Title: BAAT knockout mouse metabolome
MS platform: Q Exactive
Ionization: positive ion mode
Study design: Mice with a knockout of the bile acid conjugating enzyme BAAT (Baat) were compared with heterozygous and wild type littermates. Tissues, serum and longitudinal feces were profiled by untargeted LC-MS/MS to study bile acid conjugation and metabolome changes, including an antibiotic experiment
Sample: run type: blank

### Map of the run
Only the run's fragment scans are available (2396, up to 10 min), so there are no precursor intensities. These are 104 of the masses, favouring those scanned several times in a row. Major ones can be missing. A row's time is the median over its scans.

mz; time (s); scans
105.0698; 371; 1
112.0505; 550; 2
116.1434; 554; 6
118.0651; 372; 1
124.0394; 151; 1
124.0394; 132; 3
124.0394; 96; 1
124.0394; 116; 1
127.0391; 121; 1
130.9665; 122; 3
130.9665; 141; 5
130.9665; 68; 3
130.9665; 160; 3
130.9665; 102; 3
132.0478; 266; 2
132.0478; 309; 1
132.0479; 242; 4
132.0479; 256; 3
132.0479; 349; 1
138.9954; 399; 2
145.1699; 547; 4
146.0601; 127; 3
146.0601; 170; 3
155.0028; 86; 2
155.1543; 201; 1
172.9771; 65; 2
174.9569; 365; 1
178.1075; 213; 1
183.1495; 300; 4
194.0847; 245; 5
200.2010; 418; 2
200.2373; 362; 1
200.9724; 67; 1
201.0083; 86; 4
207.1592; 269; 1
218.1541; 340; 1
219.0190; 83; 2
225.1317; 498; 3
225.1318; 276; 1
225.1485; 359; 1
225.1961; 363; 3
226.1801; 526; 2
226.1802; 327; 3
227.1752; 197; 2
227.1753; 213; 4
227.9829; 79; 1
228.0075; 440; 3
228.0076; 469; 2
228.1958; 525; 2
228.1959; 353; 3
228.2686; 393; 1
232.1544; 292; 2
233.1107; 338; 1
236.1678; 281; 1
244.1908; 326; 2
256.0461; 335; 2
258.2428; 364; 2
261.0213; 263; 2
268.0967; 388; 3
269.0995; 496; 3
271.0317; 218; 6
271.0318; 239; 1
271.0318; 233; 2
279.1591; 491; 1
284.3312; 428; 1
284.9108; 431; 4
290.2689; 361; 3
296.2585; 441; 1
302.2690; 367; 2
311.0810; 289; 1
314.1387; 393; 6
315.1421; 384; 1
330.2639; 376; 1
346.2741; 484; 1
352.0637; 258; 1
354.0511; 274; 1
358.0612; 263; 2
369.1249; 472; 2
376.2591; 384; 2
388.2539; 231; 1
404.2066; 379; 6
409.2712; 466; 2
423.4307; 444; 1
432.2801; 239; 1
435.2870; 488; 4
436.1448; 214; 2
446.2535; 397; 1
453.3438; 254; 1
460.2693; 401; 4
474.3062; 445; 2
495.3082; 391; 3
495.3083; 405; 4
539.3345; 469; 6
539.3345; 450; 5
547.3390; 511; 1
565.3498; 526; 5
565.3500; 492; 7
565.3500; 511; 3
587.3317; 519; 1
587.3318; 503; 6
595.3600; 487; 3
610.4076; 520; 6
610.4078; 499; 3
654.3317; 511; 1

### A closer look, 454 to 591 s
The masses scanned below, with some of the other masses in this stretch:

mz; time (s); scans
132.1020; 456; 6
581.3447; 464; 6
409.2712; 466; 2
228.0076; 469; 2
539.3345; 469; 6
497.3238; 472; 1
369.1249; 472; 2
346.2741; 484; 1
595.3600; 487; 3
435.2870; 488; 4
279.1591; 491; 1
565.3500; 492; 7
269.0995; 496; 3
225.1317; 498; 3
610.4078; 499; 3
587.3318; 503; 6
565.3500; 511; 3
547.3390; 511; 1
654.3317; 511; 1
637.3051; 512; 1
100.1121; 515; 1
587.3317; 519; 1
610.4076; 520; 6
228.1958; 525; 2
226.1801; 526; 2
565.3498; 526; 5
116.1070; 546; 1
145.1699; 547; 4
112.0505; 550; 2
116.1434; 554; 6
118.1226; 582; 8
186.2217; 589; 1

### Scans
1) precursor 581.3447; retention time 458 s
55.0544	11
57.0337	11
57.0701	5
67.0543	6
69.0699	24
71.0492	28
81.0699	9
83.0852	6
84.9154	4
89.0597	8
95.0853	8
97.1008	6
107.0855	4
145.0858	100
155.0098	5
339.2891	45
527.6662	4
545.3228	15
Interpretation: C28H54O10P+; most likely C28H53O10P as [M+H]+. No structure assigned. Likely class: Glycerophospholipids.
Peak formulas, by exact mass:
55.0544 C4H7+
57.0337 C3H5O+
57.0701 C4H9+
67.0543 C5H7+
69.0699 C5H9+
71.0492 C4H7O+
81.0699 C6H9+
83.0852 C6H11+
89.0597 C4H9O2+
95.0853 C7H11+
97.1008 C7H13+
107.0855 C8H11+
145.0858 C7H13O3+
155.0098 C3H8O5P+
339.2891 C21H39O3+
545.3228 C28H50O8P+ loss of 2 H2O

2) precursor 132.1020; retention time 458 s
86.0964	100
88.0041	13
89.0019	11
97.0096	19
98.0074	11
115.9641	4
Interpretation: C6H14NO2+; most likely C6H13NO2 as [M+H]+. No structure assigned.
Peak formulas, by exact mass:
86.0964 C5H12N+ loss of CH2O2
Chance of each structure for C6H13NO2 [M+H]+:
Leucine, CC(C)CC(N)C(=O)O (13%)
Isoleucine, CCC(C)C(N)C(=O)O (6%)
Norleucine, CCCCC(N)C(=O)O (4%)
none of these (77%)

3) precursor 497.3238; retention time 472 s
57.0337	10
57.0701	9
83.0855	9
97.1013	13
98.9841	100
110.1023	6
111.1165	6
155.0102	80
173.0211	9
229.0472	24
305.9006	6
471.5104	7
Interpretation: Lipid LPG O-18:1 (C24H49O8P, [M+H]+); chains and positions are not fixed.
Peak formulas, by exact mass:
57.0337 C3H5O+
57.0701 C4H9+
83.0855 C6H11+
97.1013 C7H13+
98.9841 H4O4P+
111.1165 C8H15+
155.0102 C3H8O5P+
173.0211 C3H10O6P+
229.0472 C6H14O7P+

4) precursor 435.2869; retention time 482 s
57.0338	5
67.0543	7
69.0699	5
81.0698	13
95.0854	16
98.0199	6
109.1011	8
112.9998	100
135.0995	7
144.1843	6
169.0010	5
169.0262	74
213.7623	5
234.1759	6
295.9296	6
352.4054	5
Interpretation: C22H44O6P+; most likely C22H43O6P as [M+H]+. No structure assigned.
Peak formulas, by exact mass:
57.0338 C3H5O+
67.0543 C5H7+
69.0699 C5H9+
81.0698 C6H9+
95.0854 C7H11+
109.1011 C8H13+
112.9998 CH6O4P+
169.0262 C4H10O5P+
Chance of each structure for C22H43O6P [M+H]+:
CCCCCCCCC=CCCCCCCC=COCC(O)COP(=O)(O)OC (in silico) (15%)
none of these (85%)

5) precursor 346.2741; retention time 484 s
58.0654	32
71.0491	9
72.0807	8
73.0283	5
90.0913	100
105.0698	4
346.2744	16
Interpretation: Ion C22H36NO2+; neutral C22H35NO2, RDBE 6; structure open.
Peak formulas, by exact mass:
58.0654 C3H8N+
71.0491 C4H7O+
72.0807 C4H10N+
73.0283 C3H5O2+
90.0913 C4H12NO+
105.0698 C8H9+
346.2744 C22H36NO2+ (precursor)

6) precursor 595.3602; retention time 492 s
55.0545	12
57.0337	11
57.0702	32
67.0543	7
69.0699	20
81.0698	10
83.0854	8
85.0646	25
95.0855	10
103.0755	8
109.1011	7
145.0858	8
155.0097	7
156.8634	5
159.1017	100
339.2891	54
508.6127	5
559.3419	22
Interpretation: Ion formula probably C29H56O10P+.
Peak formulas, by exact mass:
55.0545 C4H7+
57.0337 C3H5O+
57.0702 C4H9+
67.0543 C5H7+
69.0699 C5H9+
81.0698 C6H9+
83.0854 C6H11+
85.0646 C5H9O+
95.0855 C7H11+
103.0755 C5H11O2+
109.1011 C8H13+
145.0858 C7H13O3+
155.0097 C3H8O5P+
159.1017 C8H15O3+
339.2891 C21H39O3+

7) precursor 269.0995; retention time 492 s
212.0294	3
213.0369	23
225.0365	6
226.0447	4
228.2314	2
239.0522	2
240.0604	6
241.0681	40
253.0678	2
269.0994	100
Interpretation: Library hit: 2,4-Diethyl-thioxanthen-9-one; C17H16OS; [M+H]+; c1c(CC)cc(CC)c2sc3ccccc3c(=O)c12.
Peak formulas, by exact mass:
213.0369 C13H9OS+ loss of C4H8
225.0365 C14H9OS+ loss of C3H8
226.0447 C14H10OS+•
239.0522 C15H11OS+ loss of C2H6
240.0604 C15H12OS+•
241.0681 C15H13OS+ loss of C2H4
253.0678 C16H13OS+ loss of CH4
269.0994 C17H17OS+ (precursor)

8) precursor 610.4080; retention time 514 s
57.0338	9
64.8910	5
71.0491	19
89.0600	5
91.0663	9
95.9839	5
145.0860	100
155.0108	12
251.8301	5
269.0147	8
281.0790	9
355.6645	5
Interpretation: Composition C30H61NO9P+; not identified further. Likely class: Glycerophospholipids.
Peak formulas, by exact mass:
57.0338 C3H5O+
71.0491 C4H7O+
89.0600 C4H9O2+
145.0860 C7H13O3+
155.0108 C3H8O5P+
281.0790 C10H18O7P+

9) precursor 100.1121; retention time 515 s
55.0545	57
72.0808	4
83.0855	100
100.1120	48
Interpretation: Composition C6H14N+; not identified further. Likely class: Organonitrogen compounds.
Peak formulas, by exact mass:
55.0545 C4H7+ loss of C2H7N
72.0808 C4H10N+ loss of C2H4
83.0855 C6H11+ loss of NH3
100.1120 C6H14N+ (precursor)

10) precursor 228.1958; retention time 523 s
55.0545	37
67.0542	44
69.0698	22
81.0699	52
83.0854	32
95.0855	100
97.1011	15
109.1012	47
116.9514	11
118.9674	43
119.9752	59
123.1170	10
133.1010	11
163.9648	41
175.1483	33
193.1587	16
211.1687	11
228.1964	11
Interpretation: Composition C13H26NO2+; not identified further.
Peak formulas, by exact mass:
55.0545 C4H7+ loss of C9H19NO2
67.0542 C5H7+ loss of C8H19NO2
69.0698 C5H9+ loss of C8H17NO2
81.0699 C6H9+ loss of C7H17NO2
83.0854 C6H11+ loss of C7H15NO2
95.0855 C7H11+ loss of C6H15NO2
97.1011 C7H13+ loss of C6H13NO2
109.1012 C8H13+ loss of C5H13NO2
123.1170 C9H15+ loss of C4H11NO2
133.1010 C10H13+
175.1483 C13H19+ loss of 2 H2O + NH3
193.1587 C13H21O+ loss of H2O + NH3
211.1687 C13H23O2+ loss of NH3
228.1964 C13H26NO2+ (precursor)

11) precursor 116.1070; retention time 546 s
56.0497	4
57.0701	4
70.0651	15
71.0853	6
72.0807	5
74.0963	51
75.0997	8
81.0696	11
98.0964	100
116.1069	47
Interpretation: Composition C6H14NO+; not identified further.
Peak formulas, by exact mass:
56.0497 C3H6N+ loss of C3H8O
57.0701 C4H9+ loss of C2H5NO
70.0651 C4H8N+ loss of C2H6O
71.0853 C5H11+ loss of CH3NO
72.0807 C4H10N+ loss of C2H4O
74.0963 C4H12N+ loss of C2H2O
81.0696 C6H9+ loss of H2O + NH3
98.0964 C6H12N+ loss of H2O
116.1069 C6H14NO+ (precursor)

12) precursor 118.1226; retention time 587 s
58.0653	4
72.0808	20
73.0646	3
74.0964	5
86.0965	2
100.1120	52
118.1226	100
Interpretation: [M+H]+ of C6H15NO: N,N-Diethylethanolamine, CCN(CC)CCO. Likely class: Organonitrogen compounds.
Peak formulas, by exact mass:
58.0653 C3H8N+ loss of C3H8O
72.0808 C4H10N+ loss of C2H6O
73.0646 C4H9O+ loss of C2H7N
74.0964 C4H12N+ loss of C2H4O
86.0965 C5H12N+ loss of CH4O
100.1120 C6H14N+ loss of H2O
118.1226 C6H16NO+ (precursor)
Chance of each structure for C6H15NO [M+H]+:
N,N-Diethylethanolamine, CCN(CC)CCO (95%)
none of these (5%)

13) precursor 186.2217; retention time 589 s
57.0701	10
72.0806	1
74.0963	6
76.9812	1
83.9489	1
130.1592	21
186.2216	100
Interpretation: Composition C12H28N+; not identified further.
Peak formulas, by exact mass:
57.0701 C4H9+ loss of C8H19N
72.0806 C4H10N+ loss of C8H18
74.0963 C4H12N+ loss of C8H16
130.1592 C8H20N+ loss of C4H8
186.2216 C12H28N+ (precursor)

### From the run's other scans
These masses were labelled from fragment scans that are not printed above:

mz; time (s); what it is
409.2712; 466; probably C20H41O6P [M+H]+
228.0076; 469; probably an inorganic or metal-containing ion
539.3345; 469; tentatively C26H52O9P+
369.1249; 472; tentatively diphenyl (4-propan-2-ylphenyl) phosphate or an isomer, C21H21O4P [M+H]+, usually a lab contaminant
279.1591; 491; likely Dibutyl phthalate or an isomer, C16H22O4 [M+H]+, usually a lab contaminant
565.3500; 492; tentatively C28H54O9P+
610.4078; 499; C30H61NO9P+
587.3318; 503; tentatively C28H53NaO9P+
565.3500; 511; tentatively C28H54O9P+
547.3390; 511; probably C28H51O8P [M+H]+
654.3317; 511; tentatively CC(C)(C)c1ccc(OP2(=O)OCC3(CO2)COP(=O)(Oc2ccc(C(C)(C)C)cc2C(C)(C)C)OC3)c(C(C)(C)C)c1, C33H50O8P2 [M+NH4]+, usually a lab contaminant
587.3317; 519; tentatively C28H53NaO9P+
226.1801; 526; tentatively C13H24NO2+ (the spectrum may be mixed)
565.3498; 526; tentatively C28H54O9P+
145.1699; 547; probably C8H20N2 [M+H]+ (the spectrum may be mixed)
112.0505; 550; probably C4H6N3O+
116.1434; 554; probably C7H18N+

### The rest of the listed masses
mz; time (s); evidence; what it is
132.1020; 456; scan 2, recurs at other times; probably C6H13NO2 [M+H]+ (perhaps background, or a peak's tail)
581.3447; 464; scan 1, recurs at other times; probably C28H53O10P [M+H]+ (perhaps background, or a peak's tail)
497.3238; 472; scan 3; LPG O-18:1, C24H49O8P [M+H]+
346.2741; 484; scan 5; C22H36NO2+
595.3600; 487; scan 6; tentatively C29H56O10P+
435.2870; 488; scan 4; probably C22H43O6P [M+H]+
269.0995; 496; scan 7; putatively 2,4-Diethyl-thioxanthen-9-one, C17H16OS [M+H]+, usually a lab contaminant
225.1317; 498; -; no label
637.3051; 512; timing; probably [M+H]+ of the molecule that gives 654.3317 (C33H50O8P2), usually a lab contaminant
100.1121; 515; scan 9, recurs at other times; C6H14N+ (perhaps background, or a peak's tail)
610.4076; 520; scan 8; C30H61NO9P+
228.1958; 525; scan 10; C13H26NO2+
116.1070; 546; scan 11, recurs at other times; C6H14NO+ (perhaps background, or a peak's tail)
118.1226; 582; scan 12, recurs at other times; N,N-Diethylethanolamine, C6H15NO [M+H]+, usually a lab contaminant (perhaps background, or a peak's tail)
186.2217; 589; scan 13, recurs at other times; C12H28N+ (perhaps background, or a peak's tail)

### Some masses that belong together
- At 511 s, 2 masses probably come from one molecule, tentatively CC(C)(C)c1ccc(OP2(=O)OCC3(CO2)COP(=O)(Oc2ccc(C(C)(C)C)cc2C(C)(C)C)OC3)c(C(C)(C)C)c1 (C33H50O8P2), usually a lab contaminant: 654.3317 [M+NH4]+ and 637.3051 [M+H]+.